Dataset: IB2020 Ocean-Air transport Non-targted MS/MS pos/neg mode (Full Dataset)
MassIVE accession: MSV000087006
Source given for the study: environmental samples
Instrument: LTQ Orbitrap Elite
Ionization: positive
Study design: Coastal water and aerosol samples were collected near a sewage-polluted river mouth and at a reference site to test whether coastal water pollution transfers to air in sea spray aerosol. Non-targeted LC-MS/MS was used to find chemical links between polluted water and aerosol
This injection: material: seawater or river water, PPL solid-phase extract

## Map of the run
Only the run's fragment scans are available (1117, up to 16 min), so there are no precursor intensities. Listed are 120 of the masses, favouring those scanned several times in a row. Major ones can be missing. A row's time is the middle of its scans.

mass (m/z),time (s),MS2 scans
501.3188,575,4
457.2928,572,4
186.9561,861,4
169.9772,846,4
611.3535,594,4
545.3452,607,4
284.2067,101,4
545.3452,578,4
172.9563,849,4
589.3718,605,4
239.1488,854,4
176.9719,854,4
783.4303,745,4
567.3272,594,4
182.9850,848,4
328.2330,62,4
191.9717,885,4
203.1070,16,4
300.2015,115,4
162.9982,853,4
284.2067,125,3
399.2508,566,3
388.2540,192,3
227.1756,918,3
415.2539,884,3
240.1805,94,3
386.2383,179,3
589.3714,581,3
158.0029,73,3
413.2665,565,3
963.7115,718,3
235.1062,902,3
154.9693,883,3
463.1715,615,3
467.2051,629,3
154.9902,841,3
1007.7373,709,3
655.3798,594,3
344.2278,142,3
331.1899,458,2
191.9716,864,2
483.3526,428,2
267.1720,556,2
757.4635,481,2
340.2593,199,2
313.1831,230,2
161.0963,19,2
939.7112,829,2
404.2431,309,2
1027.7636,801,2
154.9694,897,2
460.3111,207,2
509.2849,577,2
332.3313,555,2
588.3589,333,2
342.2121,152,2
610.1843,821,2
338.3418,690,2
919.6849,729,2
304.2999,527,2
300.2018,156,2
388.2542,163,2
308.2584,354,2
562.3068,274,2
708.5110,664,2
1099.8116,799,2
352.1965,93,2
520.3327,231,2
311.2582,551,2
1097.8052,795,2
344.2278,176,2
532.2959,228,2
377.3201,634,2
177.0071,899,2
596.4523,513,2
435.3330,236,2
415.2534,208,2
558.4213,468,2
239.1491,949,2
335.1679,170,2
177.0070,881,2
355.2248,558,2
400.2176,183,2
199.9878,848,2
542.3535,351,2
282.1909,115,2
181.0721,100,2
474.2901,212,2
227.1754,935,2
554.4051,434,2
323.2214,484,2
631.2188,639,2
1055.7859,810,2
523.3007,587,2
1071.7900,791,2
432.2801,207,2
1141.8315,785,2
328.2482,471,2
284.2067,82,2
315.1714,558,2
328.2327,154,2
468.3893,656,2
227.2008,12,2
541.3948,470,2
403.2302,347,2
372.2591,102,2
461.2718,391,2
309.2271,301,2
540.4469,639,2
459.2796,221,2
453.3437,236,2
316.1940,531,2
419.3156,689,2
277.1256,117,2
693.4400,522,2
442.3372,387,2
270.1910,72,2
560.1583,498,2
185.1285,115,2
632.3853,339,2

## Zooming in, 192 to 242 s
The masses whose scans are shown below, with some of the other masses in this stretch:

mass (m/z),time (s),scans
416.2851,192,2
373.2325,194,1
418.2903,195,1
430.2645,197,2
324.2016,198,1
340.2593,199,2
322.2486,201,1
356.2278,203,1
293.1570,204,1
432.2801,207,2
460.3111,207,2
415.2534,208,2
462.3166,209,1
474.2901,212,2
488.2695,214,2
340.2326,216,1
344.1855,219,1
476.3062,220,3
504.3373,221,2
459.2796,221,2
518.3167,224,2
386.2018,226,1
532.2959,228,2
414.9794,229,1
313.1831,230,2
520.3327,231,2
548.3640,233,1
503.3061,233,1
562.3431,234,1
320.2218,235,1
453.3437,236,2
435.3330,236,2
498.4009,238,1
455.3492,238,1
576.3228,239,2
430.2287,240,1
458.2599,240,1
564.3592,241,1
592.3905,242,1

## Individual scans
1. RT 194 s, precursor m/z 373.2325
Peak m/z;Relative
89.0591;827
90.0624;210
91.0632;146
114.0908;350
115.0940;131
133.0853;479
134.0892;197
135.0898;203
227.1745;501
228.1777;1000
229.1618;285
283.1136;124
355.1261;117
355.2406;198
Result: Tentative composition C18H33N2O6+. A better scan would help confirm this.

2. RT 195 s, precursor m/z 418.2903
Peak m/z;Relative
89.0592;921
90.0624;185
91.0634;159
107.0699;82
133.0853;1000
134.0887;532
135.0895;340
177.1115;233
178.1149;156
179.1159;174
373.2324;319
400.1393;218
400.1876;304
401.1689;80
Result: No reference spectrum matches. No confident formula. Small ions: 133.0853 C6H13O3+, 107.0699 C4H11O3+, 89.0592 C4H9O2+.

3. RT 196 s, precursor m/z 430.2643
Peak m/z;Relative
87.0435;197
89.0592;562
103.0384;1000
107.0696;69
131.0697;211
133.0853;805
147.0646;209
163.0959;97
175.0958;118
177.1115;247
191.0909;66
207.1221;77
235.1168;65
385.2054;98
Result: Tentatively CCOC(=O)COCCOCCOCCOCCOCCOCCOCCO (C18H36O10, [M+NH4]+). Estimated probability 0.68.
Chance of each structure for C18H36O10 [M+NH4]+: CCOC(=O)COCCOCCOCCOCCOCCOCCOCCO, p=0.68; COC(=O)CCOCCOCCOCCOCCOCCOCCOCCO, p=0.05; not listed, p=0.27
Peak assignments: 87.0435: C4H7O2+; 89.0592: C4H9O2+; 103.0384: C4H7O3+; 107.0696: C4H11O3+; 131.0697: C6H11O3+; 133.0853: C6H13O3+; 147.0646: C6H11O4+; 163.0959: C7H15O4+; 175.0958: C8H15O4+; 177.1115: C8H17O4+; 191.0909: C8H15O5+; 207.1221: C9H19O5+; 235.1168: C10H19O6+; 385.2054: C16H33O10+

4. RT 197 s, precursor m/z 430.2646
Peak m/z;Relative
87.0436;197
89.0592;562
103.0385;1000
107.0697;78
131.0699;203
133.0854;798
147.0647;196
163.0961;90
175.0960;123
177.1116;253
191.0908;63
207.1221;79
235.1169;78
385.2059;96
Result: Tentatively CCOC(=O)COCCOCCOCCOCCOCCOCCOCCO (C18H36O10, [M+NH4]+). Estimated probability 0.69. Class: Carboxylic acids and derivatives.
Chance of each structure for C18H36O10 [M+NH4]+: CCOC(=O)COCCOCCOCCOCCOCCOCCOCCO, p=0.69; COC(=O)CCOCCOCCOCCOCCOCCOCCOCCO, p=0.05; not listed, p=0.26
Peak assignments: 87.0436: C4H7O2+; 89.0592: C4H9O2+; 103.0385: C4H7O3+; 107.0697: C4H11O3+; 131.0699: C6H11O3+; 133.0854: C6H13O3+; 147.0647: C6H11O4+; 163.0961: C7H15O4+; 175.0960: C8H15O4+; 177.1116: C8H17O4+; 191.0908: C8H15O5+; 207.1221: C9H19O5+; 235.1169: C10H19O6+; 385.2059: C16H33O10+

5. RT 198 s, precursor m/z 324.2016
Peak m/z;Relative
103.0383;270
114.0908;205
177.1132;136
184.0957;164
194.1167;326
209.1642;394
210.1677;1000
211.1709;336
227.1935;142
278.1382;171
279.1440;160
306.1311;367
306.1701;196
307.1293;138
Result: Tentative composition C14H30NO7+. This ion alone may not settle the call.

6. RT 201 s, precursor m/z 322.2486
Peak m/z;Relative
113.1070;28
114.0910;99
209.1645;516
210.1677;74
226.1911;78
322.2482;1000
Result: Tentative composition C18H32N3O2+. Estimated probability 0.83.
Peak assignments: 113.1070: C6H13N2+; 114.0910: C6H12NO+; 209.1645: C12H21N2O+; 226.1911: C12H24N3O+; 322.2482: precursor

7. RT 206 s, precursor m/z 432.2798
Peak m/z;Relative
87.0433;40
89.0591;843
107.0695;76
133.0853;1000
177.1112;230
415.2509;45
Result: [M+NH4]+ of C18H38O10, probably Nonaethylene glycol, OCCOCCOCCOCCOCCOCCOCCOCCOCCO. Estimated probability 0.88. Class: Organooxygen compounds.
Chance of each structure for C18H38O10 [M+NH4]+: Nonaethylene glycol, OCCOCCOCCOCCOCCOCCOCCOCCOCCO, p=0.88; not listed, p=0.12
Peak assignments: 87.0433: C4H7O2+; 89.0591: C4H9O2+ (piece *CCOCCO); 107.0695: C4H11O3+ (piece *OCCOCCO); 133.0853: C6H13O3+ (piece *CCOCCOCCO); 177.1112: C8H17O4+ (piece *CCOCCOCCOCCO); 415.2509: C18H39O10+

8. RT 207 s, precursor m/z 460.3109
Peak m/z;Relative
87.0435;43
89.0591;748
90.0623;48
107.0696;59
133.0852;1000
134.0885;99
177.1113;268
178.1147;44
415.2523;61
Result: Tentatively PEG-10EO, CCOCCOCCOCCOCCOCCOCCOCCOCCOCCO (C20H42O10, [M+NH4]+). Estimated probability 0.55.
Chance of each structure for C20H42O10 [M+NH4]+: PEG-10EO, CCOCCOCCOCCOCCOCCOCCOCCOCCOCCO, p=0.55; not listed, p=0.45
Peak assignments: 87.0435: C4H7O2+; 89.0591: C4H9O2+; 107.0696: C4H11O3+; 133.0852: C6H13O3+; 177.1113: C8H17O4+; 415.2523: C18H39O10+

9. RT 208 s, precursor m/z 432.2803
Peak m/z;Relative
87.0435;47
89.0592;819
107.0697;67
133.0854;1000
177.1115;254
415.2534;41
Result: [M+NH4]+ of C18H38O10, probably Nonaethylene glycol, OCCOCCOCCOCCOCCOCCOCCOCCOCCO. Estimated probability 0.88.
Chance of each structure for C18H38O10 [M+NH4]+: Nonaethylene glycol, OCCOCCOCCOCCOCCOCCOCCOCCOCCO, p=0.88; not listed, p=0.12
Peak assignments: 87.0435: C4H7O2+; 89.0592: C4H9O2+ (piece *CCOCCO); 107.0697: C4H11O3+ (piece *OCCOCCO); 133.0854: C6H13O3+ (piece *CCOCCOCCO); 177.1115: C8H17O4+ (piece *CCOCCOCCOCCO)

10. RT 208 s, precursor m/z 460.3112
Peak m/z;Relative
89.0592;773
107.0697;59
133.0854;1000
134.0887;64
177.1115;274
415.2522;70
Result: Tentatively PEG-10EO, CCOCCOCCOCCOCCOCCOCCOCCOCCOCCO (C20H42O10, [M+NH4]+). Estimated probability 0.55.
Chance of each structure for C20H42O10 [M+NH4]+: PEG-10EO, CCOCCOCCOCCOCCOCCOCCOCCOCCOCCO, p=0.55; not listed, p=0.45
Peak assignments: 89.0592: C4H9O2+; 107.0697: C4H11O3+; 133.0854: C6H13O3+; 177.1115: C8H17O4+; 415.2522: C18H39O10+

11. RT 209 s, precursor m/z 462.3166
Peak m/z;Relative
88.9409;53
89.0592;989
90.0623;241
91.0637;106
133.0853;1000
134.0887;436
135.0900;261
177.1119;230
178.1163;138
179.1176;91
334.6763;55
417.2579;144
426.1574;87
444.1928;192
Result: Tentative composition C20H46NO10+. The selected precursor is its M+2 isotope peak. Estimated probability 0.63.

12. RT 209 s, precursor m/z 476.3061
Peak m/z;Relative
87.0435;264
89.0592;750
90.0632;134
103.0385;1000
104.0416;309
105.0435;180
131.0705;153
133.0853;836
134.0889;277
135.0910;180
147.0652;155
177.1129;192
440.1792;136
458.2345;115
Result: [M+NH4]+ of C20H42O11, probably decaethylene glycol, OCCOCCOCCOCCOCCOCCOCCOCCOCCOCCO. Estimated probability 0.82.
Chance of each structure for C20H42O11 [M+NH4]+: decaethylene glycol, OCCOCCOCCOCCOCCOCCOCCOCCOCCOCCO, p=0.82; not listed, p=0.18
Peak assignments: 87.0435: C4H7O2+; 89.0592: C4H9O2+ (piece *CCOCCO); 103.0385: C4H7O3+; 131.0705: C6H11O3+; 133.0853: C6H13O3+ (piece *CCOCCOCCO); 147.0652: C6H11O4+

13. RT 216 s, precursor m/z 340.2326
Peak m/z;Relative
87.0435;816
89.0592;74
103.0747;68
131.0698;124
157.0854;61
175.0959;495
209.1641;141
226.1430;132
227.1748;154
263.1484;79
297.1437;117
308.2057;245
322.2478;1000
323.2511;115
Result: Tentative composition C15H34NO7+. A better scan would help confirm this. Estimated probability 0.75.
Peak assignments: 87.0435: C4H7O2+; 89.0592: C4H9O2+; 103.0747: C5H11O2+; 131.0698: C6H11O3+; 157.0854: C8H13O3+; 175.0959: C8H15O4+; 226.1430: C12H20NO3+; 263.1484: C12H23O6+; 308.2057: C14H30NO6+

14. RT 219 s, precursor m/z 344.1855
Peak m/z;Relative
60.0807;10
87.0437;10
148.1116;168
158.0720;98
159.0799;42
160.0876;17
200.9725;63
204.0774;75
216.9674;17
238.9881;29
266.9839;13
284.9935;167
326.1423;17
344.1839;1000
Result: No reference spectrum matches. No confident formula. Small ions: 148.1116 C10H14N+, 87.0437 C4H7O2+, 60.0807 C3H10N+.

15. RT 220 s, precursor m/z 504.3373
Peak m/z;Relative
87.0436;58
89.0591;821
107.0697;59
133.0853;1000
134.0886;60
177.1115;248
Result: Tentatively CCOCCOCCOCCOCCOCCOCCOCCOCCOCCOCCO (C22H46O11, [M+NH4]+). Estimated probability 0.64. Class: Organooxygen compounds.
Chance of each structure for C22H46O11 [M+NH4]+: CCOCCOCCOCCOCCOCCOCCOCCOCCOCCOCCO, p=0.64; OCCOCCOCCOCCOCCCCOCCOCCOCCOCCOCCO, p=0.03; not listed, p=0.33
Peak assignments: 87.0436: C4H7O2+; 89.0591: C4H9O2+; 107.0697: C4H11O3+; 133.0853: C6H13O3+; 177.1115: C8H17O4+

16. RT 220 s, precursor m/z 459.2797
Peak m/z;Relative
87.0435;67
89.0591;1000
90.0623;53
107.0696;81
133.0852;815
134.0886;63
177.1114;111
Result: Appears at about the same time as scan 12, and together they fit one molecule, C20H42O11, as [M+NH4]+ there and [M+H]+ here. [M+H]+ of C20H42O11, probably decaethylene glycol, OCCOCCOCCOCCOCCOCCOCCOCCOCCOCCO. Estimated probability 0.71. Class: Organooxygen compounds.
Chance of each structure for C20H42O11 [M+H]+: decaethylene glycol, OCCOCCOCCOCCOCCOCCOCCOCCOCCOCCO, p=0.71; not listed, p=0.29
Peak assignments: 87.0435: C4H7O2+; 89.0591: C4H9O2+ (piece *CCOCCO); 107.0696: C4H11O3+ (piece *OCCOCCO); 133.0852: C6H13O3+ (piece *CCOCCOCCO); 177.1114: C8H17O4+ (piece *CCOCCOCCOCCO)

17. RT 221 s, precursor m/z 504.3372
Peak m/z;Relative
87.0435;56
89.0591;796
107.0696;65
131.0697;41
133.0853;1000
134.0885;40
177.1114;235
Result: Tentatively CCOCCOCCOCCOCCOCCOCCOCCOCCOCCOCCO (C22H46O11, [M+NH4]+). Estimated probability 0.64.
Chance of each structure for C22H46O11 [M+NH4]+: CCOCCOCCOCCOCCOCCOCCOCCOCCOCCOCCO, p=0.64; OCCOCCOCCOCCOCCCCOCCOCCOCCOCCOCCO, p=0.03; not listed, p=0.33
Peak assignments: 87.0435: C4H7O2+; 89.0591: C4H9O2+; 107.0696: C4H11O3+; 131.0697: C6H11O3+; 133.0853: C6H13O3+; 177.1114: C8H17O4+

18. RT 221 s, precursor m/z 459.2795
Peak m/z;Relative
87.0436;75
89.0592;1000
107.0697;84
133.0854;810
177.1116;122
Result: This mass peaks at the same time as that of scan 12, and together they fit one molecule, C20H42O11, as [M+NH4]+ there and [M+H]+ here. [M+H]+ of C20H42O11, probably decaethylene glycol, OCCOCCOCCOCCOCCOCCOCCOCCOCCOCCO. Estimated probability 0.72.
Chance of each structure for C20H42O11 [M+H]+: decaethylene glycol, OCCOCCOCCOCCOCCOCCOCCOCCOCCOCCO, p=0.72; not listed, p=0.28
Peak assignments: 87.0436: C4H7O2+; 89.0592: C4H9O2+ (piece *CCOCCO); 107.0697: C4H11O3+ (piece *OCCOCCO); 133.0854: C6H13O3+ (piece *CCOCCOCCO); 177.1116: C8H17O4+ (piece *CCOCCOCCOCCO)

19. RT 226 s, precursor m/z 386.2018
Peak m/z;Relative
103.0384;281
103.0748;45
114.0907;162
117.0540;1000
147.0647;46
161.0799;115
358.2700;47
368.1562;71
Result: Tentatively COC(=O)COCCOCCOCCOCCOCCOCC(=O)O or a related isomer (C15H28O10, [M+NH4]+). Estimated probability 0.51. Class: Carboxylic acids and derivatives.
Chance of each structure for C15H28O10 [M+NH4]+: COC(=O)COCCOCCOCCOCCOCCOCC(=O)O, p=0.40; not listed, p=0.60
Peak assignments: 103.0384: C4H7O3+; 103.0748: C5H11O2+; 117.0540: C5H9O3+; 147.0647: C6H11O4+; 161.0799: C7H13O4+

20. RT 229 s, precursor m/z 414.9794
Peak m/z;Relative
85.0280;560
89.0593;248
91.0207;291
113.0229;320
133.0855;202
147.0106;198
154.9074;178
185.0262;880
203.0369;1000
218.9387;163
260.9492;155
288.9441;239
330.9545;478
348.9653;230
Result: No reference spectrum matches. No confident formula. Small ions: 133.0855 C6H13O3+, 113.0229 C5H5O3+, 89.0593 C4H9O2+, 85.0280 C4H5O2+.

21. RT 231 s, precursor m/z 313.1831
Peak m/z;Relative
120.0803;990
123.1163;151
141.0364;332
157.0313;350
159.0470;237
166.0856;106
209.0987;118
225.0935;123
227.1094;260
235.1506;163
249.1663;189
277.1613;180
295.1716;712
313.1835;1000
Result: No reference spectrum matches. No confident formula. Precursor loses H2O to 295.1716, 2 H2O to 277.1613, CH2O2 + H2O to 249.1663. Small ions: 123.1163 C9H15+.

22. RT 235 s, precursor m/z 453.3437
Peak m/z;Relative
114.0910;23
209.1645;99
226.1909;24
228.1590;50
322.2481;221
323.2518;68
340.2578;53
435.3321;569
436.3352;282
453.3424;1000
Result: Tentatively O=C1CCCCCNC(=O)CCCCCNC(=O)CCCCCNC(=O)CCCCCN1 (C24H44N4O4, [M+H]+). Estimated probability 0.65.
Chance of each structure for C24H44N4O4 [M+H]+: O=C1CCCCCNC(=O)CCCCCNC(=O)CCCCCNC(=O)CCCCCN1, p=0.65; not listed, p=0.35
Peak assignments: 114.0910: C6H12NO+; 209.1645: C12H21N2O+; 226.1909: C12H24N3O+; 228.1590: C12H22NO3+; 322.2481: C18H32N3O2+; 340.2578: C18H34N3O3+; 435.3321: C24H43N4O3+; 453.3424: precursor

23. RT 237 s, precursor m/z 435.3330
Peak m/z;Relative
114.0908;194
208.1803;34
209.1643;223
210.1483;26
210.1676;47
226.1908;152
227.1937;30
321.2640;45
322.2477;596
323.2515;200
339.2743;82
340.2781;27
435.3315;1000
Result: Comes out with scan 22, and together they fit one molecule, C24H44N4O4, as [M+H]+ there and [M+H-H2O]+ here. That would make the ion C24H43N4O3+.
Peak assignments: 114.0908: C6H12NO+; 208.1803: C12H22N3+; 209.1643: C12H21N2O+; 210.1483: C12H20NO2+; 226.1908: C12H24N3O+; 321.2640: C18H33N4O+; 322.2477: C18H32N3O2+; 339.2743: C18H35N4O2+; 435.3315: precursor

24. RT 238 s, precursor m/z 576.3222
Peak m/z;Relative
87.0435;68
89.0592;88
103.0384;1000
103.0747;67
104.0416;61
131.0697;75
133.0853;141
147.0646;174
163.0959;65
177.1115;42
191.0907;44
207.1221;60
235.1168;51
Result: Tentatively COC(=O)CCOCCOCCOCCOCCOCCOCCOCCOCCOCCOCC(=O)O or a related isomer (C24H46O14, [M+NH4]+). Estimated probability 0.50. Class: Carboxylic acids and derivatives.
Chance of each structure for C24H46O14 [M+NH4]+: COC(=O)CCOCCOCCOCCOCCOCCOCCOCCOCCOCCOCC(=O)O, p=0.27; O=CCOCCOCCOCCOCCOCCOCCOCCOCCOCCOCCOCC(=O)O, p=0.14; CC(=O)OCCOCCOCCOCCOCCOCCOCCOCCOCCOCCOCC(=O)O, p=0.14; COC(=O)COCCOCCOCCOCCOCCOCCOCCOCCOCCOCC(=O)OC, p=0.04; not listed, p=0.41
Peak assignments: 87.0435: C4H7O2+; 89.0592: C4H9O2+; 103.0384: C4H7O3+; 103.0747: C5H11O2+; 131.0697: C6H11O3+; 133.0853: C6H13O3+; 147.0646: C6H11O4+; 163.0959: C7H15O4+; 177.1115: C8H17O4+; 191.0907: C8H15O5+; 207.1221: C9H19O5+; 235.1168: C10H19O6+

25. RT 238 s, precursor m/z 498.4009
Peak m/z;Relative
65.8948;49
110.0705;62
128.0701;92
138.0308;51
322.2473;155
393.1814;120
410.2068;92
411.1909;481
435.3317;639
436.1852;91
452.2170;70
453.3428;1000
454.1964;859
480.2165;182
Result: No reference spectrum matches. No confident formula. Small ions: 128.0701 C6H10NO2+, 110.0705 C5H8N3+.

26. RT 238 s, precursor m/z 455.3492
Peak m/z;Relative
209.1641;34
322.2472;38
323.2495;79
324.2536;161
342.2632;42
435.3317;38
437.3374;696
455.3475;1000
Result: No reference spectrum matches. No confident formula. Precursor loses H2O to 437.3374.

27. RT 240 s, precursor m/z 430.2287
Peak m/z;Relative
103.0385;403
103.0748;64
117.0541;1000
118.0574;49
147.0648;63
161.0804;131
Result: [M+NH4]+ of C17H32O11, probably COC(=O)COCCOCCOCCOCCOCCOCCOCC(=O)O. Estimated probability 0.74. Class: Carboxylic acids and derivatives.
Chance of each structure for C17H32O11 [M+NH4]+: COC(=O)COCCOCCOCCOCCOCCOCCOCC(=O)O, p=0.74; not listed, p=0.26
Peak assignments: 103.0385: C4H7O3+; 103.0748: C5H11O2+; 117.0541: C5H9O3+ (piece *CCOCC(=O)OC); 147.0648: C6H11O4+; 161.0804: C7H13O4+ (piece *CCOCCOCC(=O)OC)

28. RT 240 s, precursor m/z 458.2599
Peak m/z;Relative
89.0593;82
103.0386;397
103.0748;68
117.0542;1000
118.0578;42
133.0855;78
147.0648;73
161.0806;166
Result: Tentatively COC(=O)CCOCCOCCOCCOCCOCCOCCOCC(=O)OC or a related isomer (C19H36O11, [M+NH4]+). Estimated probability 0.51.
Chance of each structure: COC(=O)CCOCCOCCOCCOCCOCCOCCOCC(=O)OC as [M+NH4]+, p=0.34; NOCCOCCOCCOCCOCCOCCOCCOCCOCCC(=O)O as [M+H]+, p=0.16; COC(=O)CCOCCOCCOCCOCCOCCOCCOCCC(=O)O as [M+NH4]+, p=0.03; not listed, p=0.47
Peak assignments: 89.0593: C4H9O2+; 103.0386: C4H7O3+; 103.0748: C5H11O2+; 117.0542: C5H9O3+; 133.0855: C6H13O3+; 147.0648: C6H11O4+; 161.0806: C7H13O4+

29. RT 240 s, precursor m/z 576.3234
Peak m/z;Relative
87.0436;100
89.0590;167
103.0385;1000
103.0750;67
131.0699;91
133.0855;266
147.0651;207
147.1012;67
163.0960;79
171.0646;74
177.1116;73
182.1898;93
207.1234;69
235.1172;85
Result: C24H50NO14+; most likely C24H46O14 as [M+NH4]+. No structure assigned. Estimated probability 0.81.
Chance of each structure for C24H46O14 [M+NH4]+: COC(=O)CCOCCOCCOCCOCCOCCOCCOCCOCCOCCOCC(=O)O, p=0.27; O=CCOCCOCCOCCOCCOCCOCCOCCOCCOCCOCCOCC(=O)O, p=0.14; CC(=O)OCCOCCOCCOCCOCCOCCOCCOCCOCCOCCOCC(=O)O, p=0.14; COC(=O)COCCOCCOCCOCCOCCOCCOCCOCCOCCOCC(=O)OC, p=0.04; not listed, p=0.41
Peak assignments: 87.0436: C4H7O2+; 89.0590: C4H9O2+; 103.0385: C4H7O3+; 103.0750: C5H11O2+; 131.0699: C6H11O3+; 133.0855: C6H13O3+; 147.0651: C6H11O4+; 147.1012: C7H15O3+; 163.0960: C7H15O4+; 171.0646: C8H11O4+; 177.1116: C8H17O4+; 182.1898: C12H24N+; 235.1172: C10H19O6+

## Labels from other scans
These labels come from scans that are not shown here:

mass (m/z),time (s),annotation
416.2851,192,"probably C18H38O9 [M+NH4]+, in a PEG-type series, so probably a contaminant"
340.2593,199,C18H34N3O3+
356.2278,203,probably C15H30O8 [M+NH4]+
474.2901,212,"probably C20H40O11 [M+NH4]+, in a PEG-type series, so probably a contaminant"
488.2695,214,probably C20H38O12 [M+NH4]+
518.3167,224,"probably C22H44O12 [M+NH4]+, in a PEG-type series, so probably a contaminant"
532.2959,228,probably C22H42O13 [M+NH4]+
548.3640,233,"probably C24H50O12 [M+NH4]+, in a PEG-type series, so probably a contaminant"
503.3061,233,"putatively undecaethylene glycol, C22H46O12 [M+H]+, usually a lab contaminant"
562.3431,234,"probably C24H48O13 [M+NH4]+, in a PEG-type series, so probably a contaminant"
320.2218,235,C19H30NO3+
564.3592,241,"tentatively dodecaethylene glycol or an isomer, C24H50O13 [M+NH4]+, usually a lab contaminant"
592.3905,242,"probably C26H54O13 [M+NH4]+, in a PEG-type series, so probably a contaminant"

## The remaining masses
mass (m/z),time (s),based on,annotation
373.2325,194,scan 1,tentatively C18H33N2O6+
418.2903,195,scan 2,unlabelled
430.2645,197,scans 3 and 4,"tentatively CCOC(=O)COCCOCCOCCOCCOCCOCCOCCO, C18H36O10 [M+NH4]+, usually a lab contaminant"
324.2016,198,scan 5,tentatively C14H30NO7+
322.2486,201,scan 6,tentatively C18H32N3O2+
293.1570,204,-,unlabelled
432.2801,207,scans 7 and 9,"likely Nonaethylene glycol, C18H38O10 [M+NH4]+, usually a lab contaminant"
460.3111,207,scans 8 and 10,"tentatively PEG-10EO, C20H42O10 [M+NH4]+, usually a lab contaminant"
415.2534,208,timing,"probably [M+H]+ of the molecule that gives 432.2801 (likely Nonaethylene glycol), usually a lab contaminant"
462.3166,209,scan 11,perhaps an isotope peak of C20H46NO10+
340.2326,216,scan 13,tentatively C15H34NO7+
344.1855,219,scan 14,unlabelled
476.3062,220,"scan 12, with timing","probably [M+NH4]+ of the molecule that gives 459.2796 (likely decaethylene glycol), usually a lab contaminant"
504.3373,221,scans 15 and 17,"tentatively CCOCCOCCOCCOCCOCCOCCOCCOCCOCCOCCO, C22H46O11 [M+NH4]+, usually a lab contaminant"
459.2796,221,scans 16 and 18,"likely decaethylene glycol, C20H42O11 [M+H]+, usually a lab contaminant"
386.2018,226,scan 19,"tentatively COC(=O)COCCOCCOCCOCCOCCOCC(=O)O or an isomer, C15H28O10 [M+NH4]+, usually a lab contaminant"
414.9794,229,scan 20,unlabelled
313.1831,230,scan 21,unlabelled
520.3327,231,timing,"probably [M+NH4]+ of the molecule that gives 503.3061 (putatively undecaethylene glycol), usually a lab contaminant"
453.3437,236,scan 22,"tentatively O=C1CCCCCNC(=O)CCCCCNC(=O)CCCCCNC(=O)CCCCCN1, C24H44N4O4 [M+H]+, usually a lab contaminant"
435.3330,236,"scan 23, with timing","probably [M+H-H2O]+ of the molecule that gives 453.3437 (tentatively O=C1CCCCCNC(=O)CCCCCNC(=O)CCCCCNC(=O)CCCCCN1), usually a lab contaminant"
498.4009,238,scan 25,unlabelled
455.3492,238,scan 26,unlabelled
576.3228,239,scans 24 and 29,"tentatively COC(=O)CCOCCOCCOCCOCCOCCOCCOCCOCCOCCOCC(=O)O or an isomer, C24H46O14 [M+NH4]+, usually a lab contaminant"
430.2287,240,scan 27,"likely COC(=O)COCCOCCOCCOCCOCCOCCOCC(=O)O, C17H32O11 [M+NH4]+, usually a lab contaminant"
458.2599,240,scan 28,"tentatively COC(=O)CCOCCOCCOCCOCCOCCOCCOCC(=O)OC or an isomer, C19H36O11 [M+NH4]+, usually a lab contaminant"

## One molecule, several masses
- At 207 s, 2 masses probably come from one molecule, likely Nonaethylene glycol (C18H38O10), usually a lab contaminant: 432.2801 [M+NH4]+ and 415.2534 [M+H]+.
- At 221 s, 2 masses probably come from one molecule, likely decaethylene glycol (C20H42O11), usually a lab contaminant: 459.2796 [M+H]+ and 476.3062 [M+NH4]+.
- At 233 s, 2 masses probably come from one molecule, putatively undecaethylene glycol (C22H46O12), usually a lab contaminant: 503.3061 [M+H]+ and 520.3327 [M+NH4]+.
- At 236 s, 2 masses probably come from one molecule, tentatively O=C1CCCCCNC(=O)CCCCCNC(=O)CCCCCNC(=O)CCCCCN1 (C24H44N4O4), usually a lab contaminant: 453.3437 [M+H]+ and 435.3330 [M+H-H2O]+.